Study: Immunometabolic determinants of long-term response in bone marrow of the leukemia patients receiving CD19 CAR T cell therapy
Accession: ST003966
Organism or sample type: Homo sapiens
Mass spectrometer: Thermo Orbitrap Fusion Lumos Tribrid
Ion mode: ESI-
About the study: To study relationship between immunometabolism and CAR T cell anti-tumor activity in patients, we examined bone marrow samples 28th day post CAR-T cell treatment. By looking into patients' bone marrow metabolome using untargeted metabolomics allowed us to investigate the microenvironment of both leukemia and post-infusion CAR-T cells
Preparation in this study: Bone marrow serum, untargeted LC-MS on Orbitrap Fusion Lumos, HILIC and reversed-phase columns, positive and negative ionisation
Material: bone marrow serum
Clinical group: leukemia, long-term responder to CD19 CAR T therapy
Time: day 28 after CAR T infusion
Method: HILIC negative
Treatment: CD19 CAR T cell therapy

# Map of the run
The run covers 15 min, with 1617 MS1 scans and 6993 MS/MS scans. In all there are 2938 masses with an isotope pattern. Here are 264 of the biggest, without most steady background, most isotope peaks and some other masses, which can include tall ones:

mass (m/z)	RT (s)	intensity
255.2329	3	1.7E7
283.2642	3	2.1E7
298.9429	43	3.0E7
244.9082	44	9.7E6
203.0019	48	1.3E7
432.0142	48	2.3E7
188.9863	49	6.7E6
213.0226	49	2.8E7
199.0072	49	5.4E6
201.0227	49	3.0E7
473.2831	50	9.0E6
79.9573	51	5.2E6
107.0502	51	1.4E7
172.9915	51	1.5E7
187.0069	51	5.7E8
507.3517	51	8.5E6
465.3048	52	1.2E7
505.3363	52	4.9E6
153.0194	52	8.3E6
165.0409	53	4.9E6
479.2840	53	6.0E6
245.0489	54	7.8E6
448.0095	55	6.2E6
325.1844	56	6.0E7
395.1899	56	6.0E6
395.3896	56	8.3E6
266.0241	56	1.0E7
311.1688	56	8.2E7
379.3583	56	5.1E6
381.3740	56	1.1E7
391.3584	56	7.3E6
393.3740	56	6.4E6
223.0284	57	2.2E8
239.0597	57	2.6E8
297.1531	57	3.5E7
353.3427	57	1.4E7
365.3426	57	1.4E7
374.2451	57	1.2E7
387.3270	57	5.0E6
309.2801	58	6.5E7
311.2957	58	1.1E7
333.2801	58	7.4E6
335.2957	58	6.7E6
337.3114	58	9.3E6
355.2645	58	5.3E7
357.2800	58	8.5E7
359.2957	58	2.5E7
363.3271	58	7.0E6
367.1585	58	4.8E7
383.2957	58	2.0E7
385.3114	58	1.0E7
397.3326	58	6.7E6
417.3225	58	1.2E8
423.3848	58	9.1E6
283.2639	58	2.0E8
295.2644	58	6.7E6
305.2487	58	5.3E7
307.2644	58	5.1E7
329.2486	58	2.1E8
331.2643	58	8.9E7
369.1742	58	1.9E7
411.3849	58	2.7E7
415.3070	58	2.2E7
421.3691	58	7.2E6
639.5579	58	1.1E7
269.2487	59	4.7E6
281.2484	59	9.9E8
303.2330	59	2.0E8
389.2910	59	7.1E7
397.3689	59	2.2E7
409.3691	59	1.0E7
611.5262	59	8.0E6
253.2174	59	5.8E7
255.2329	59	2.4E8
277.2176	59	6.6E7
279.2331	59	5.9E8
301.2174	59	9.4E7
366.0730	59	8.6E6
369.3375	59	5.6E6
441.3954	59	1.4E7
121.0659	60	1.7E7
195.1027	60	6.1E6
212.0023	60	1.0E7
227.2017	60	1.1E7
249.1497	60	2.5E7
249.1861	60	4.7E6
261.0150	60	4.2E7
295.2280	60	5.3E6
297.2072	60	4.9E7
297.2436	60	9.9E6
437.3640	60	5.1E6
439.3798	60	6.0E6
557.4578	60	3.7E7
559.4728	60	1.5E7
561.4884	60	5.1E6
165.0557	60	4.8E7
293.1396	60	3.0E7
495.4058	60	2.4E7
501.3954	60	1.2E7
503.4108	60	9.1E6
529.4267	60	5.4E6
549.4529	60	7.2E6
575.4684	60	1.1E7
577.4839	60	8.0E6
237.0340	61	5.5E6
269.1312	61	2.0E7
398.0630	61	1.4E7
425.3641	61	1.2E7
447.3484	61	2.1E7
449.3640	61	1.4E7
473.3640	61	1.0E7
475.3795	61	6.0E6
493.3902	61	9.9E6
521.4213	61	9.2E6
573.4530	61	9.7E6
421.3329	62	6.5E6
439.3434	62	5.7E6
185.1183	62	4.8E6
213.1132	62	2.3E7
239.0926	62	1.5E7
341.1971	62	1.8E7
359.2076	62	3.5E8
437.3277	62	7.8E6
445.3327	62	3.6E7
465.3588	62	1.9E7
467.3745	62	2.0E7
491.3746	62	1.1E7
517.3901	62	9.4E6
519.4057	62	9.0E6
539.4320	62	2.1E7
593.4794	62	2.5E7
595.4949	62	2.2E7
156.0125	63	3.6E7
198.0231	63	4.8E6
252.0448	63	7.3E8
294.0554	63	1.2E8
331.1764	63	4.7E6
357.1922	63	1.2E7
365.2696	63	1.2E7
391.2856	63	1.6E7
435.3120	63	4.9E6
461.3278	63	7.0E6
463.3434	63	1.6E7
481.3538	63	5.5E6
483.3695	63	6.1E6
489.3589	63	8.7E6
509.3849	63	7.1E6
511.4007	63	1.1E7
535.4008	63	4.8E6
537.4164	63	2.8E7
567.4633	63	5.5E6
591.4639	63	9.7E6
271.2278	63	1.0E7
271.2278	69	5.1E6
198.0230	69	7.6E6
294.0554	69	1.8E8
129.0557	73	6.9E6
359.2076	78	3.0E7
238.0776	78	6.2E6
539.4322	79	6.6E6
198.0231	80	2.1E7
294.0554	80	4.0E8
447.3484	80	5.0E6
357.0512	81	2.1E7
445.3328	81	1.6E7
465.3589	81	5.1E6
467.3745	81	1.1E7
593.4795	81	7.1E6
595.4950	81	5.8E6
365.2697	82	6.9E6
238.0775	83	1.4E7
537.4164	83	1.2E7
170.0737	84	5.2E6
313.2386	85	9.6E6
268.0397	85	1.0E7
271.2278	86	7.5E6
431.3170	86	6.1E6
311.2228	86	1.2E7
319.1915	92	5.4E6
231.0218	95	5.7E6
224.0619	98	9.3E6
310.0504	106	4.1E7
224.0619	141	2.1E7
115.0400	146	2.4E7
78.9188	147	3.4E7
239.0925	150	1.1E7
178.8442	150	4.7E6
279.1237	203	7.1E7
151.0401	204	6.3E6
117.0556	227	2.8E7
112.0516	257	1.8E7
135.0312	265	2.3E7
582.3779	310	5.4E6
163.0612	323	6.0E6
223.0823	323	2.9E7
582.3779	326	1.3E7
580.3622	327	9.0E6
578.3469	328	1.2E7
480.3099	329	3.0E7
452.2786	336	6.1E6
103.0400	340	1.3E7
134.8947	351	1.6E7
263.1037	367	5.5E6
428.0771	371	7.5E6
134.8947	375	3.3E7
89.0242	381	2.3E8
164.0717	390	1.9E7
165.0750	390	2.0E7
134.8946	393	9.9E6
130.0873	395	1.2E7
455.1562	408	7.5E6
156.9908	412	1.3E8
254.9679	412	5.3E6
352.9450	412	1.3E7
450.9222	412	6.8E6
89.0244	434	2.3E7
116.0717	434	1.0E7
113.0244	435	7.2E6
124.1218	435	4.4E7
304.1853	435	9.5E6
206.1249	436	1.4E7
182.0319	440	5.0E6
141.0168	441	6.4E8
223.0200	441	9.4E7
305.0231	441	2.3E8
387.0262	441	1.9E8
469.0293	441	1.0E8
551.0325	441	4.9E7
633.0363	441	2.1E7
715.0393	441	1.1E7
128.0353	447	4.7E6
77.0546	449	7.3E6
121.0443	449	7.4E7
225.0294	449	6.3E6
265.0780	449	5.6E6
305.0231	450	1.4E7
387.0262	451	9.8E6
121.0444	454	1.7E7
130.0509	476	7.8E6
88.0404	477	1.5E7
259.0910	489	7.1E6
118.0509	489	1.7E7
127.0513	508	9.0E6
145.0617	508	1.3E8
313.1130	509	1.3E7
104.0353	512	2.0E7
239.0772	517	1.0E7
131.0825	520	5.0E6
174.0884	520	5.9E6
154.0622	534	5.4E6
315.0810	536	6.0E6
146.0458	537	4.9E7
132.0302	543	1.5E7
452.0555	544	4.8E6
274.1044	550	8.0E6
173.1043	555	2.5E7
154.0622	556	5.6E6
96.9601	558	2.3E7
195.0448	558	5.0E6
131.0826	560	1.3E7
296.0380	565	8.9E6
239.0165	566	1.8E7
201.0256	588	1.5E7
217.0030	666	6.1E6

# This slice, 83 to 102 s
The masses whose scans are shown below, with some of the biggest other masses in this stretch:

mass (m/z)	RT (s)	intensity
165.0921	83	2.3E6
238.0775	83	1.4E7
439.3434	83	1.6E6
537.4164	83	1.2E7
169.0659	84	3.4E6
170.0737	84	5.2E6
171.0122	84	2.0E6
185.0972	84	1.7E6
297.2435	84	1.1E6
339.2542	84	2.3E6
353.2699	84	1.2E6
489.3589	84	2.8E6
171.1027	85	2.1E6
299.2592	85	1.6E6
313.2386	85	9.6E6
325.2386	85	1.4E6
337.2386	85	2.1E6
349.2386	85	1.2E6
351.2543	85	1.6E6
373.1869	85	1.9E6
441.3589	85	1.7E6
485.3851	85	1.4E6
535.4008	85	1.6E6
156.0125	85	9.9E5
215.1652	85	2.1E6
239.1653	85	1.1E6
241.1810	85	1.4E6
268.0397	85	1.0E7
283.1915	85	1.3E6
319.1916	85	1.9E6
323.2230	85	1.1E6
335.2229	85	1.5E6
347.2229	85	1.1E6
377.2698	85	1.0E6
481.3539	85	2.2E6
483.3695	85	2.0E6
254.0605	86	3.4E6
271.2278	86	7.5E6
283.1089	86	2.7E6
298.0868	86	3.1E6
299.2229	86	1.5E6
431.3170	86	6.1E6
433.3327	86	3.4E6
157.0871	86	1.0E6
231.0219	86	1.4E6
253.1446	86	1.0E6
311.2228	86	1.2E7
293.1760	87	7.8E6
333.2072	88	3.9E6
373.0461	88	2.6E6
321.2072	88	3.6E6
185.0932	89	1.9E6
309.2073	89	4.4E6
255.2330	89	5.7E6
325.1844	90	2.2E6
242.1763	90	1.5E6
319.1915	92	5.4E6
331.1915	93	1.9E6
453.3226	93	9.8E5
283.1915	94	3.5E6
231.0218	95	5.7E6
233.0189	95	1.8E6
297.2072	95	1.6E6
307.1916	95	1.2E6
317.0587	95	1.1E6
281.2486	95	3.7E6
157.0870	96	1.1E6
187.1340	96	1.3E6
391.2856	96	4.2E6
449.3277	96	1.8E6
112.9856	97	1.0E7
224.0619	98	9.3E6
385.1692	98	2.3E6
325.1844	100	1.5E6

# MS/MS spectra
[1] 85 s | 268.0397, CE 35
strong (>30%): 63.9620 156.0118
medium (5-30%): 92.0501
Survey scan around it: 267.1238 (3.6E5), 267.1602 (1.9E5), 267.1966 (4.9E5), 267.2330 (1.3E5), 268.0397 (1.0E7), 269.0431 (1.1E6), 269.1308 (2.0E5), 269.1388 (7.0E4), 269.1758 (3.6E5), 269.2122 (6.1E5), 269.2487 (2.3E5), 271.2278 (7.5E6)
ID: Ion C10H10N3O4S-, likely [M-H]- of C10H11N3O4S; structure open. (p = 0.99).
Structure candidates for C10H11N3O4S [M-H]-, most likely first: 5-Hydroxysulfamethoxazole, Nc1ccc(S(=O)(=O)Nc2cc(CO)on2)cc1, p=12%; not listed, p=88%
Fragment ions: 92.0501: C6H6N-; 156.0118: C6H6NO2S-

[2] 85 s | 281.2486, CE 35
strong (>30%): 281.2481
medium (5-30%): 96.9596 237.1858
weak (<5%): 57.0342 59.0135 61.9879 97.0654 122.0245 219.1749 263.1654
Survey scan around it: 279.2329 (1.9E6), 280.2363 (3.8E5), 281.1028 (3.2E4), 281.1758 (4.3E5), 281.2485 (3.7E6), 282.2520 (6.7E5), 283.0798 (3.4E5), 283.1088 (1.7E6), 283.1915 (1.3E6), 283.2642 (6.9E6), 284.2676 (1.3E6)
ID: Ion formula probably C18H33O2-. (p = 0.83).
Fragment ions: 57.0342: C3H5O-; 59.0135: C2H3O2-; 97.0654: C6H9O-; 219.1749: C15H23O-; 237.1858: C15H25O2- loss of C3H8; 281.2481: C18H33O2- precursor

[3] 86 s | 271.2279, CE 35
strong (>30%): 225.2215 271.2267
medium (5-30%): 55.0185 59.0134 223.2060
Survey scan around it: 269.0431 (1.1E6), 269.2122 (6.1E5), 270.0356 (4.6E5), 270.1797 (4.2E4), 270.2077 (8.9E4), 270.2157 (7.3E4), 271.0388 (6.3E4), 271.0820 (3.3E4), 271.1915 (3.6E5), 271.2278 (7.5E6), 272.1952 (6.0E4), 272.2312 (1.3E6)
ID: The ion is C16H31O3-. (p = 1.00). Likely class: Fatty Acyls.
Fragment ions: 55.0185: C3H3O-; 59.0134: C2H3O2-; 223.2060: C15H27O- loss of CH4O2; 225.2215: C15H29O- loss of CH2O2; 271.2267: C16H31O3- precursor

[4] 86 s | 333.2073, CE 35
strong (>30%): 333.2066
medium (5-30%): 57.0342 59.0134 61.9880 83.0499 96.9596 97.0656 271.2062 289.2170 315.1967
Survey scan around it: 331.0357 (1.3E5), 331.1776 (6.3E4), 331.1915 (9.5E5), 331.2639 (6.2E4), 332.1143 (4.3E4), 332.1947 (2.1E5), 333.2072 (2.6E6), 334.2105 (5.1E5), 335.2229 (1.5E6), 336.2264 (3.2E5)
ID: The ion is C20H29O4-. (p = 1.00).
Fragment ions: 57.0342: C3H5O-; 59.0134: C2H3O2-; 83.0499: C5H7O-; 97.0656: C6H9O-; 271.2062: C19H27O- loss of CH2O3; 333.2066: C20H29O4- precursor

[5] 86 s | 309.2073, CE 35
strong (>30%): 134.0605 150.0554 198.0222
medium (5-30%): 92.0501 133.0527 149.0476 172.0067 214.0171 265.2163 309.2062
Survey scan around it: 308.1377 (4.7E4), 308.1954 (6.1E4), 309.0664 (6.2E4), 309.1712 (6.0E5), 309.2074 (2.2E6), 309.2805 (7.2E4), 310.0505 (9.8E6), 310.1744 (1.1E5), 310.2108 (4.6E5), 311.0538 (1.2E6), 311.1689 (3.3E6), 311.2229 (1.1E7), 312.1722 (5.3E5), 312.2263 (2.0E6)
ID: Ion C18H29O4-, likely [M-H]- of C18H30O4; structure open. Much of the strong signal is not assigned to this ion.

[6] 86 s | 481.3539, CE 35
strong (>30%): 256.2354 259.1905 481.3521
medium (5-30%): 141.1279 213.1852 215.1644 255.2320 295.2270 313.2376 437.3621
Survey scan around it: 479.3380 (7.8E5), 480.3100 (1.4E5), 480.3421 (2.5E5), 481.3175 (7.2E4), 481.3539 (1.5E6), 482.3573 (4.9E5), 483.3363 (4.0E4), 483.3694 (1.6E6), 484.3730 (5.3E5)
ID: Ion C28H49O6-, likely [M-H]- of C28H50O6; structure open. (p = 0.71).
Fragment ions: 141.1279: C9H17O-; 213.1852: C13H25O2-; 215.1644: C12H23O3-; 255.2320: C16H31O2-; 259.1905: C14H27O4-; 295.2270: C18H31O3-; 313.2376: C18H33O4-; 437.3621: C27H49O4- loss of CO2; 481.3521: C28H49O6- precursor

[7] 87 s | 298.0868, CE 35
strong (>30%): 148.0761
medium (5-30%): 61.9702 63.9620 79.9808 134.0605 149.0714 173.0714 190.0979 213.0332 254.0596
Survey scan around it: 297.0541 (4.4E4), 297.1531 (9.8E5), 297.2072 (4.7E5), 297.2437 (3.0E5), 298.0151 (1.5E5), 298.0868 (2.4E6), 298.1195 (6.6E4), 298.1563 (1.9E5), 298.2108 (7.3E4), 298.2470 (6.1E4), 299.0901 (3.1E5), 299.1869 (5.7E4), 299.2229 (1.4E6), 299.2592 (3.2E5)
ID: Ion C12H16N3O4S-, likely [M-H]- of C12H17N3O4S; structure open. (p = 0.97).
Fragment ions: 134.0605: C8H8NO-; 148.0761: C9H10NO-; 149.0714: C8H9N2O-; 173.0714: C10H9N2O-; 190.0979: C10H12N3O-; 213.0332: C8H9N2O3S- loss of C4H7NO; 254.0596: C10H12N3O3S- loss of C2H4O

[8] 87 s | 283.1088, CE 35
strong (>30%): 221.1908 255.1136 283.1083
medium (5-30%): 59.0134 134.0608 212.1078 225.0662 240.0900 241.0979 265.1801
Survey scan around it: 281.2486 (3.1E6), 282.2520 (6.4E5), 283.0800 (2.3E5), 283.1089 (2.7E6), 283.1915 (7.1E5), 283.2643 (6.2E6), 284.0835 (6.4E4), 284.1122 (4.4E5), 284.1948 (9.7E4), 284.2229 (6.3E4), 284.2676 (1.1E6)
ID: The ion is C16H15N2O3-. (p = 0.94).
Fragment ions: 59.0134: C2H3O2-; 134.0608: C8H8NO-; 212.1078: C14H14NO- loss of C2HNO2; 225.0662: C13H9N2O2- loss of C3H6O; 240.0900: C14H12N2O2-•; 241.0979: C14H13N2O2- loss of C2H2O; 255.1136: C15H15N2O2- loss of CO; 283.1083: C16H15N2O3- precursor

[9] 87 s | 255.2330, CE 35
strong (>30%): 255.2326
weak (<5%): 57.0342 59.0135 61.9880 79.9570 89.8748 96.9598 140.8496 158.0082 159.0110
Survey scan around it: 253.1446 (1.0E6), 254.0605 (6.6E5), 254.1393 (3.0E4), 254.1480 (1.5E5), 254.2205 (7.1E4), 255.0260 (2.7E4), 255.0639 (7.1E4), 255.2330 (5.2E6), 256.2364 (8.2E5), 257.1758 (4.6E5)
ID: Ion formula probably C16H31O2-.

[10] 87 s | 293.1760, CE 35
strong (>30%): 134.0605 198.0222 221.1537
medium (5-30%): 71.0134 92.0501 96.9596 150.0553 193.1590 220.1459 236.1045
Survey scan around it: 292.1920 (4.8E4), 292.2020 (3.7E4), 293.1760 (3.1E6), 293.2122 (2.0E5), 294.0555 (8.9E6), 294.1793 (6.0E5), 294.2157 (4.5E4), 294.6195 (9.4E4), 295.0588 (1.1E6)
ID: Ion C17H25O4-, likely [M-H]- of C17H26O4; structure open. Much of the strong signal is not assigned to this ion.

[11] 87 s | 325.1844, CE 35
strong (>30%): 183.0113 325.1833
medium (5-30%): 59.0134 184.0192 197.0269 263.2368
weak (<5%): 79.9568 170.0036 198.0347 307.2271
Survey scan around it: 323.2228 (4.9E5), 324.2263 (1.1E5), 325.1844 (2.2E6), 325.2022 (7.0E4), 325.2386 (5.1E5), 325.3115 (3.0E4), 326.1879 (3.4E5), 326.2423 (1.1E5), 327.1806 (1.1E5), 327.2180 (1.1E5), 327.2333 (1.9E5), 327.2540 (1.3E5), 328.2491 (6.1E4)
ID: Tentatively 4-dodecan-6-ylbenzenesulfonic acid, CCCCCCC(CCCCC)c1ccc(S(=O)(=O)O)cc1 or a related isomer (C18H30O3S, [M-H]-). (p = 0.52). Likely class: Benzene and substituted derivatives.
Fragment ions: 59.0134: C2H3O2-; 183.0113: C8H7O3S-; 184.0192: C8H8O3S-•; 197.0269: C9H9O3S-; 325.1833: C18H29O3S- precursor

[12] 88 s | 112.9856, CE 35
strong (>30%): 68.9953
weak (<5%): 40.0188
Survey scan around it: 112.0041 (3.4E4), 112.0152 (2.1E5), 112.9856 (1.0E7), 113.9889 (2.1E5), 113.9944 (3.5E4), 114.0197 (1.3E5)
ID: Tentatively Trifluoroacetic acid, O=C(O)C(F)(F)F or a related isomer (C2HF3O2, [M-H]-). (p = 0.52). Likely class: Carboxylic acids and derivatives.
Structure candidates for C2HF3O2 [M-H]-, most likely first: Trifluoroacetic acid, O=C(O)C(F)(F)F, p=49%; not listed, p=51%
Fragment ions: 68.9953: CF3- loss of CO2

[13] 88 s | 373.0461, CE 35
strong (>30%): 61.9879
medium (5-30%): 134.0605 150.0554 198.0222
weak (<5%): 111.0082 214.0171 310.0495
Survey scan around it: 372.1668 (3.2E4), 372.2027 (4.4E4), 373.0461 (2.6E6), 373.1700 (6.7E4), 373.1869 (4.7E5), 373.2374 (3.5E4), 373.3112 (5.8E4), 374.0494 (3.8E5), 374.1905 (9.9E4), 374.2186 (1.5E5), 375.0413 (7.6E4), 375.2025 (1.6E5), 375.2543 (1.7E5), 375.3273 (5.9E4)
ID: Level 4: C12H13N4O8S-.
Fragment ions: 111.0082: C5H3O3-; 134.0605: C8H8NO-; 150.0554: C8H8NO2-; 198.0222: C8H8NO3S-; 214.0171: C8H8NO4S-

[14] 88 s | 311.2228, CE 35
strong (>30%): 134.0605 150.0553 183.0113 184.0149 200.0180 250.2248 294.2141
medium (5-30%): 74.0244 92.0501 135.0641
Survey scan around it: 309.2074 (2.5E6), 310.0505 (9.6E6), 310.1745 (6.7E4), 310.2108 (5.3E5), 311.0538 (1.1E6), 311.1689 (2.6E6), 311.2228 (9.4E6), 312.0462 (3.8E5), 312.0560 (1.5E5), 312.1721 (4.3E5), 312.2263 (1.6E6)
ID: The ion is C18H31O4-. A better scan would help confirm this. Much of the strong signal is not assigned to this ion.

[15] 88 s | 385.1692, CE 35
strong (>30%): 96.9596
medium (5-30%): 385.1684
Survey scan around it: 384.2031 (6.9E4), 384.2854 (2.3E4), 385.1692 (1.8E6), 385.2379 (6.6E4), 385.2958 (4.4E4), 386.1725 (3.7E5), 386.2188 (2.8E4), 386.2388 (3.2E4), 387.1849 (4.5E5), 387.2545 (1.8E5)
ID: Ion C19H29O6S-, likely [M-H]- of C19H30O6S; structure open. A better scan would help confirm this. (p = 0.90).
Structure candidates for C19H30O6S [M-H]-, most likely first: CC12CCC(OS(=O)(=O)O)CC1=CCC1C2CCC2(C)C(O)C(O)CC12, p=9%; CC12CCC3C(CCC4C(O)C(OS(=O)(=O)O)CCC43C)C1CCC2=O, p=7%; 11-beta-Hydroxyandrosterone-3-sulfate, CC12CC(O)C3C(CCC4CC(OS(=O)(=O)O)CCC43C)C1CCC2=O, p=7%; CC12CCC(O)CC1=CC(O)C1C2CCC2(C)C(OS(=O)(=O)O)CCC12, p=3%; not listed, p=74%
Fragment ions: 96.9596: HO4S-; 385.1684: C19H29O6S- precursor

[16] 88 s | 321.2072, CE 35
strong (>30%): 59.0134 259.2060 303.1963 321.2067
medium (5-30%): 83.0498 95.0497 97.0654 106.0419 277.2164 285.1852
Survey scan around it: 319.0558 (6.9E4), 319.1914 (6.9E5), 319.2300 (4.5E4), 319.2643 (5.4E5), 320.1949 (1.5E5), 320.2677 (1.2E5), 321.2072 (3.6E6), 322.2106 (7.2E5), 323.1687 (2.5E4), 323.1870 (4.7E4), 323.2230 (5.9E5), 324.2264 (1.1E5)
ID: The ion is C19H29O4-. (p = 1.00).
Fragment ions: 59.0134: C2H3O2-; 83.0498: C5H7O-; 95.0497: C6H7O-; 97.0654: C6H9O-; 106.0419: C7H6O-•; 259.2060: C18H27O- loss of CH2O3; 277.2164: C18H29O2- loss of CO2; 285.1852: C19H25O2- loss of 2 H2O; 321.2067: C19H29O4- precursor

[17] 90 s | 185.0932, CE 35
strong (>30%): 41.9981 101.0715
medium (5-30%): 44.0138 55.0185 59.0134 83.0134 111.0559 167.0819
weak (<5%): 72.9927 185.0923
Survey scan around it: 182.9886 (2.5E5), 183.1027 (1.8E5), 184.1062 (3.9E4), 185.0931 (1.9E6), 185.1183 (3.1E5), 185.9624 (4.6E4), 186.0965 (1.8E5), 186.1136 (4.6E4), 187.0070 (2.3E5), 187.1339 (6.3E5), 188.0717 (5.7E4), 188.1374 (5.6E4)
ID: Ion C8H13N2O3-, likely [M-H]- of C8H14N2O3; structure open. (p = 0.93).
Fragment ions: 41.9981: CNO-; 44.0138: CH2NO-; 55.0185: C3H3O-; 59.0134: C2H3O2-; 72.9927: C2HO3-; 83.0134: C4H3O2-; 101.0715: C4H9N2O- loss of C4H4O2; 111.0559: C5H7N2O- loss of C3H6O2; 167.0819: C8H11N2O2- loss of H2O; 185.0923: C8H13N2O3- precursor

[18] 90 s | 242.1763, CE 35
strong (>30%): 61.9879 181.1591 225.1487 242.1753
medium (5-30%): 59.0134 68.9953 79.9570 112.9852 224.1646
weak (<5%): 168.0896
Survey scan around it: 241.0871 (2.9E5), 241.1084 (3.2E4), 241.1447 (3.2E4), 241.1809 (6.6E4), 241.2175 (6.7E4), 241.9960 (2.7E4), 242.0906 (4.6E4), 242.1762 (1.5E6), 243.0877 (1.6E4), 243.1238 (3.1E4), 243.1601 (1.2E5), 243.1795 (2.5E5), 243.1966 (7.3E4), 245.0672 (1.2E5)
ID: The ion is C13H24NO3-. (p = 0.98).
Fragment ions: 59.0134: C2H3O2-; 181.1591: C12H21O- loss of CH3NO2; 224.1646: C13H22NO2- loss of H2O; 225.1487: C13H21O3- loss of NH3; 242.1753: C13H24NO3- precursor

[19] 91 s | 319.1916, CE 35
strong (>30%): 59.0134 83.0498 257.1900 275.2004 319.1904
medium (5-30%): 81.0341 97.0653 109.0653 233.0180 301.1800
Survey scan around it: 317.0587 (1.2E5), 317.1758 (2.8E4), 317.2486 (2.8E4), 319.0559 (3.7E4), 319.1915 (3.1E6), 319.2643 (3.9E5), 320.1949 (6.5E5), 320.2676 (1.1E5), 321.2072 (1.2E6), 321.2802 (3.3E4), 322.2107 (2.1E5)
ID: Ion C19H27O4-, likely [M-H]- of C19H28O4; structure open. (p = 0.98).
Fragment ions: 59.0134: C2H3O2-; 81.0341: C5H5O-; 83.0498: C5H7O-; 97.0653: C6H9O-; 109.0653: C7H9O-; 257.1900: C18H25O- loss of CH2O3; 275.2004: C18H27O2- loss of CO2; 301.1800: C19H25O3- loss of H2O; 319.1904: C19H27O4- precursor

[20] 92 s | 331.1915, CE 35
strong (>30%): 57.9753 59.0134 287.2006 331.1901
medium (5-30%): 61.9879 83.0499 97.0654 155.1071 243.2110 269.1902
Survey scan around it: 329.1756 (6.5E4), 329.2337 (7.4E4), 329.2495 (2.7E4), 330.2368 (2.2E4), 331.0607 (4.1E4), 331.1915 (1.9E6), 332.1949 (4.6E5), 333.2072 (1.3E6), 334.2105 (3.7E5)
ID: The ion is C20H27O4-. (p = 1.00).
Fragment ions: 59.0134: C2H3O2-; 83.0499: C5H7O-; 97.0654: C6H9O-; 155.1071: C9H15O2-; 243.2110: C18H27- loss of C2O4; 269.1902: C19H25O- loss of CH2O3; 287.2006: C19H27O2- loss of CO2; 331.1901: C20H27O4- precursor

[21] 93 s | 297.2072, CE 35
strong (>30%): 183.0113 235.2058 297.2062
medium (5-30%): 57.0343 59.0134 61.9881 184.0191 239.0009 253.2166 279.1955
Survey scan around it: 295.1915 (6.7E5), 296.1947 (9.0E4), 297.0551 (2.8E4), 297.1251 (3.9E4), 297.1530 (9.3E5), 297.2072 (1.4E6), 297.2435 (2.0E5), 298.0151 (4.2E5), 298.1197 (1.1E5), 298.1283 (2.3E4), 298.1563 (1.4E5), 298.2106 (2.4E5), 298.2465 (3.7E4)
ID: The ion is C17H29O4-.

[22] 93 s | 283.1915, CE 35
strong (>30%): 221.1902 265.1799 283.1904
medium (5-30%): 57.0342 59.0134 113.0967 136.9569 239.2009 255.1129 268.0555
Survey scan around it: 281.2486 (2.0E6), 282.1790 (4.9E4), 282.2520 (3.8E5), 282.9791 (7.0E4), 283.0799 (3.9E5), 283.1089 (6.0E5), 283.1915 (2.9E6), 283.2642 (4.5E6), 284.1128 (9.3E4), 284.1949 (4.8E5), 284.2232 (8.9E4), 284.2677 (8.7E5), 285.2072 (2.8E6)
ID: Ion C16H27O4-, likely [M-H]- of C16H28O4; structure open. (p = 0.87) The spectrum may be mixed.
Fragment ions: 57.0342: C3H5O-; 59.0134: C2H3O2-; 113.0967: C7H13O-; 221.1902: C15H25O- loss of CH2O3; 239.2009: C15H27O2- loss of CO2; 265.1799: C16H25O3- loss of H2O; 283.1904: C16H27O4- precursor

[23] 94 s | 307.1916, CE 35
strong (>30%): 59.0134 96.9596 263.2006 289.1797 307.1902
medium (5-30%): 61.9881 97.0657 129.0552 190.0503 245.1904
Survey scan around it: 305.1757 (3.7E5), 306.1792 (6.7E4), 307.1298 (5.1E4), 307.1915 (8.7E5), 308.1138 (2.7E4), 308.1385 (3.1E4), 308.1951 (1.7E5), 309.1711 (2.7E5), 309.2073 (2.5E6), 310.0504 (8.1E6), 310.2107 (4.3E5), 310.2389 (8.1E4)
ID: The ion is C18H27O4-. (p = 1.00).
Fragment ions: 59.0134: C2H3O2-; 97.0657: C6H9O-; 129.0552: C6H9O3-; 245.1904: C17H25O- loss of CH2O3; 263.2006: C17H27O2- loss of CO2; 289.1797: C18H25O3- loss of H2O; 307.1902: C18H27O4- precursor

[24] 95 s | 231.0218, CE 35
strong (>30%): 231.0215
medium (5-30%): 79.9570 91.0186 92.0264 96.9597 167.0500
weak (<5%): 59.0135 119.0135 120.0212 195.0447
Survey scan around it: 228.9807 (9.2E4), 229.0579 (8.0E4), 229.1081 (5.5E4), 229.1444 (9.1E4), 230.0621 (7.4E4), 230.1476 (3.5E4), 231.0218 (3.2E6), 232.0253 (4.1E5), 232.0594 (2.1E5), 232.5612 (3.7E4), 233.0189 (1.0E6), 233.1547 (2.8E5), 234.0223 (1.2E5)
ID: Ion C13H8ClO2-, likely [M-H]- of C13H9ClO2; structure open. (p = 0.99).
Structure candidates for C13H9ClO2 [M-H]-, most likely first: 4-Chloro-4'-hydroxybenzophenone, O=C(c1ccc(O)cc1)c1ccc(Cl)cc1, p=21%; (2-chlorophenyl)-(4-hydroxyphenyl)methanone, O=C(c1ccc(O)cc1)c1ccccc1Cl, p=4%; (3-chlorophenyl)-(4-hydroxyphenyl)methanone, O=C(c1ccc(O)cc1)c1cccc(Cl)c1, p=4%; not listed, p=71%
Fragment ions: 59.0135: C2H3O2-; 92.0264: C6H4O-•; 120.0212: C7H4O2-•; 167.0500: C12H7O- loss of CHClO; 195.0447: C13H7O2- loss of HCl; 231.0215: C13H8ClO2- precursor

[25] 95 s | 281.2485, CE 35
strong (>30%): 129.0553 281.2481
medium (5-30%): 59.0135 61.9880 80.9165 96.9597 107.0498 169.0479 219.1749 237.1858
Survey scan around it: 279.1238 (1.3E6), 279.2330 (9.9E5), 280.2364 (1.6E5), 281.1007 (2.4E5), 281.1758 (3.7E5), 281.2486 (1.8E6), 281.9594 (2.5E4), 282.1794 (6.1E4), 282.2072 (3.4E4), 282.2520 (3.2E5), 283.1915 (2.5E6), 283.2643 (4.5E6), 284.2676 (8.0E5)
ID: Ion formula probably C18H33O2-. A better scan would help confirm this.

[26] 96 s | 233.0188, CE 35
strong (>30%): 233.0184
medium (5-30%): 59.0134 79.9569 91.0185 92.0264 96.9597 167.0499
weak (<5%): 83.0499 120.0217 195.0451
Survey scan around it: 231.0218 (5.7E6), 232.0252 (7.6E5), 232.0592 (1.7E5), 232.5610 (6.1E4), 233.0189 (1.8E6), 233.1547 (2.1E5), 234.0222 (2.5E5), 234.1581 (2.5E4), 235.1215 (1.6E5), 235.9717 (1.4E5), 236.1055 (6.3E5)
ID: Ion C13H8ClO2-, likely [M-H]- of C13H9ClO2; structure open. The selected precursor is its M+2 isotope peak. (p = 0.93)

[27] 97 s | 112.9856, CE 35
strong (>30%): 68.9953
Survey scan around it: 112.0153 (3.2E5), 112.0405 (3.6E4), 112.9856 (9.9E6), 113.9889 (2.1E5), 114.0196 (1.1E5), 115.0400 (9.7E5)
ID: [M-H]- of C2HF3O2, probably Trifluoroacetic acid, O=C(O)C(F)(F)F. (p = 0.76).
Structure candidates for C2HF3O2 [M-H]-, most likely first: Trifluoroacetic acid, O=C(O)C(F)(F)F, p=76%; not listed, p=24%
Fragment ions: 68.9953: CF3- loss of CO2

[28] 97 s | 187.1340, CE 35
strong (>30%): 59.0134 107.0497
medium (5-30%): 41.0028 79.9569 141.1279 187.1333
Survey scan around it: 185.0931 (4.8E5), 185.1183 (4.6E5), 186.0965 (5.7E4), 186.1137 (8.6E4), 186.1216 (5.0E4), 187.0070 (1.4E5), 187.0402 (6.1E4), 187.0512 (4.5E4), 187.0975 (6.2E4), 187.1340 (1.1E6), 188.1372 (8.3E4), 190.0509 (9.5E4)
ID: The ion is C10H19O3-. (p = 0.99).
Fragment ions: 41.0028: C2HO-; 59.0134: C2H3O2-; 107.0497: C7H7O-; 141.1279: C9H17O- loss of CH2O2; 187.1333: C10H19O3- precursor

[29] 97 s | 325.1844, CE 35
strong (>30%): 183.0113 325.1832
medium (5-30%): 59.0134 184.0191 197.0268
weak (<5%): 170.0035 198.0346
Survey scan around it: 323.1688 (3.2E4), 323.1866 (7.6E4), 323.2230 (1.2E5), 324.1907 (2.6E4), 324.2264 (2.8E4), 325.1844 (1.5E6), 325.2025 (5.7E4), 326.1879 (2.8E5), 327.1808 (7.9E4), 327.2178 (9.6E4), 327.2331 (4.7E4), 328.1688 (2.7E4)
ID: Tentatively 4-dodecan-6-ylbenzenesulfonic acid, CCCCCCC(CCCCC)c1ccc(S(=O)(=O)O)cc1 or a related isomer (C18H30O3S, [M-H]-). (p = 0.52).
Fragment ions: 59.0134: C2H3O2-; 183.0113: C8H7O3S-; 184.0191: C8H8O3S-•; 197.0268: C9H9O3S-; 325.1832: C18H29O3S- precursor

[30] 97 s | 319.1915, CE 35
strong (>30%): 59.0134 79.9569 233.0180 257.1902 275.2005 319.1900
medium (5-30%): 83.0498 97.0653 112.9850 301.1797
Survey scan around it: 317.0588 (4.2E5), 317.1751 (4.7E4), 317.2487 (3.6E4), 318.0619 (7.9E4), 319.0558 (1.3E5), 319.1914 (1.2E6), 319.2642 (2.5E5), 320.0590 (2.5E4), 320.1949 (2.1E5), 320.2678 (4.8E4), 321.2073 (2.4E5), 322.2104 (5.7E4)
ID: The ion is C19H27O4-. (p = 1.00).
Fragment ions: 59.0134: C2H3O2-; 83.0498: C5H7O-; 97.0653: C6H9O-; 257.1902: C18H25O- loss of CH2O3; 275.2005: C18H27O2- loss of CO2; 301.1797: C19H25O3- loss of H2O; 319.1900: C19H27O4- precursor

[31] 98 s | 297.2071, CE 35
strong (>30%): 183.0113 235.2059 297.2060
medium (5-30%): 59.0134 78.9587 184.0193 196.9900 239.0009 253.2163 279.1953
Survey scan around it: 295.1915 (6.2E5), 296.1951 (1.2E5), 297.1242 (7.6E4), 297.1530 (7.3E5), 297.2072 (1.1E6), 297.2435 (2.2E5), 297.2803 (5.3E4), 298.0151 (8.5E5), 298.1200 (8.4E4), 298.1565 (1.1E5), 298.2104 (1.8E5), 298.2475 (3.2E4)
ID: The ion is C17H29O4-.

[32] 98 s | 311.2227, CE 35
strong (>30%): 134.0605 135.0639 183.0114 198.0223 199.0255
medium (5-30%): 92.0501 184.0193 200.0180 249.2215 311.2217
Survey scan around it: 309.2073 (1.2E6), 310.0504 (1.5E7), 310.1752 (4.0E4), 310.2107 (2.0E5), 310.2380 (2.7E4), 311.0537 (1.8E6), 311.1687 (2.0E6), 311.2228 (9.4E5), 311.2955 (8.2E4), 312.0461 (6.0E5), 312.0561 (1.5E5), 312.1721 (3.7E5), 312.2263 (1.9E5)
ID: The ion is C18H31O4-. A better scan would help confirm this. Much of the strong signal is not assigned to this ion. The spectrum may be mixed.

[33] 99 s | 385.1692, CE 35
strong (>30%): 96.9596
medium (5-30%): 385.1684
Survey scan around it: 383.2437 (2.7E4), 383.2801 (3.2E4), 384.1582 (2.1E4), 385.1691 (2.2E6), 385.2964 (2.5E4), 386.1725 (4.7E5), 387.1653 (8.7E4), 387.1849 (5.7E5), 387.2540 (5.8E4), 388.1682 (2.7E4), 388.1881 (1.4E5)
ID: Ion C19H29O6S-, likely [M-H]- of C19H30O6S; structure open. (p = 0.90). Likely class: Steroids and steroid derivatives. A better scan would help confirm this.
Structure candidates for C19H30O6S [M-H]-, most likely first: CC12CCC(OS(=O)(=O)O)CC1=CCC1C2CCC2(C)C(O)C(O)CC12, p=9%; CC12CCC3C(CCC4C(O)C(OS(=O)(=O)O)CCC43C)C1CCC2=O, p=7%; 11-beta-Hydroxyandrosterone-3-sulfate, CC12CC(O)C3C(CCC4CC(OS(=O)(=O)O)CCC43C)C1CCC2=O, p=7%; CC12CCC(O)CC1=CC(O)C1C2CCC2(C)C(OS(=O)(=O)O)CCC12, p=3%; not listed, p=74%
Fragment ions: 96.9596: HO4S-; 385.1684: C19H29O6S- precursor

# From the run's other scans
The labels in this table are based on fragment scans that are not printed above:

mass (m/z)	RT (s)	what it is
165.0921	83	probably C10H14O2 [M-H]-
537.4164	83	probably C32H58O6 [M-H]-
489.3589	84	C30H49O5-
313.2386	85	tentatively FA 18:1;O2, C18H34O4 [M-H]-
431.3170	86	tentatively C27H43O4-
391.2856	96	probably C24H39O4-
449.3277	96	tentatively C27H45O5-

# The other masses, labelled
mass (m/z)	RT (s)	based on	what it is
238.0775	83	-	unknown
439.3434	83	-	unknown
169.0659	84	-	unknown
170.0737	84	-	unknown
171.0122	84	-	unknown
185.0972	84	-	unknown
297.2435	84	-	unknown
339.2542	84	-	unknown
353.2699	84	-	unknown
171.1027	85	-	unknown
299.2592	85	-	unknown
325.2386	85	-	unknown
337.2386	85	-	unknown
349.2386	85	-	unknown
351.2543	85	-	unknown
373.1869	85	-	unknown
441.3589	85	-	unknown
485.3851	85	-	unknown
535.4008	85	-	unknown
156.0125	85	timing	probably an in-source fragment of the molecule that gives 268.0397 (C10H11N3O4S)
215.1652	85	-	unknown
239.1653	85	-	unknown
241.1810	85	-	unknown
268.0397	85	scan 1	probably C10H11N3O4S [M-H]-
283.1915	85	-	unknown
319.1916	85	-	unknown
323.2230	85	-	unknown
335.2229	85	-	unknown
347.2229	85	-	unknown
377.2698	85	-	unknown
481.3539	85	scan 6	probably C28H50O6 [M-H]-
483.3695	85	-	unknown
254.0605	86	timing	probably an in-source fragment of the molecule that gives 298.0868 (C12H17N3O4S)
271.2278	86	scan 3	C16H31O3-
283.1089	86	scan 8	C16H15N2O3-
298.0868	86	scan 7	probably C12H17N3O4S [M-H]-
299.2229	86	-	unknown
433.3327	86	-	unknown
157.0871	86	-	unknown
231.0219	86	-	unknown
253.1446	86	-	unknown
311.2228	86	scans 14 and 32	probably C18H31O4- (the spectrum may be mixed)
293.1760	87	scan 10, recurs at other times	probably C17H26O4 [M-H]- (the spectrum may be mixed) (perhaps background, or a peak's tail)
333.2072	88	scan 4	C20H29O4-
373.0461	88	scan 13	C12H13N4O8S-
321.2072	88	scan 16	C19H29O4-
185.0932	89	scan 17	probably C8H14N2O3 [M-H]-
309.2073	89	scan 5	probably C18H30O4 [M-H]- (the spectrum may be mixed)
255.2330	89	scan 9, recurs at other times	tentatively C16H31O2- (perhaps background, or a peak's tail)
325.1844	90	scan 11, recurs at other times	tentatively 4-dodecan-6-ylbenzenesulfonic acid or an isomer, C18H30O3S [M-H]-, usually a lab contaminant (perhaps background, or a peak's tail)
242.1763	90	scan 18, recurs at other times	C13H24NO3- (perhaps background, or a peak's tail)
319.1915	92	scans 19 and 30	probably C19H28O4 [M-H]-
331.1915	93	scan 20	C20H27O4-
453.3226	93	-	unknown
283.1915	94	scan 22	probably C16H28O4 [M-H]- (the spectrum may be mixed)
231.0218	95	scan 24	probably C13H9ClO2 [M-H]-
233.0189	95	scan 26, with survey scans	probably an isotope peak of 231.0218
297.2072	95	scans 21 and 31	probably C17H29O4-
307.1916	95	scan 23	C18H27O4-
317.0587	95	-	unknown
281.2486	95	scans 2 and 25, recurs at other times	tentatively C18H33O2- (perhaps background, or a peak's tail)
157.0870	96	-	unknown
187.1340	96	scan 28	C10H19O3-
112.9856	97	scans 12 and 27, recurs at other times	likely Trifluoroacetic acid, C2HF3O2 [M-H]-, usually a lab contaminant (perhaps background, or a peak's tail)
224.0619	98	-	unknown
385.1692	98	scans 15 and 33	probably C19H30O6S [M-H]-
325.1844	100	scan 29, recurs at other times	tentatively 4-dodecan-6-ylbenzenesulfonic acid or an isomer, C18H30O3S [M-H]-, usually a lab contaminant (perhaps background, or a peak's tail)

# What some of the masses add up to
- At 85 s, 2 masses probably come from one molecule, C10H11N3O4S: 268.0397 [M-H]- and 156.0125 fragment.
- At 86 s, 2 masses probably come from one molecule, C12H17N3O4S: 298.0868 [M-H]- and 254.0605 fragment.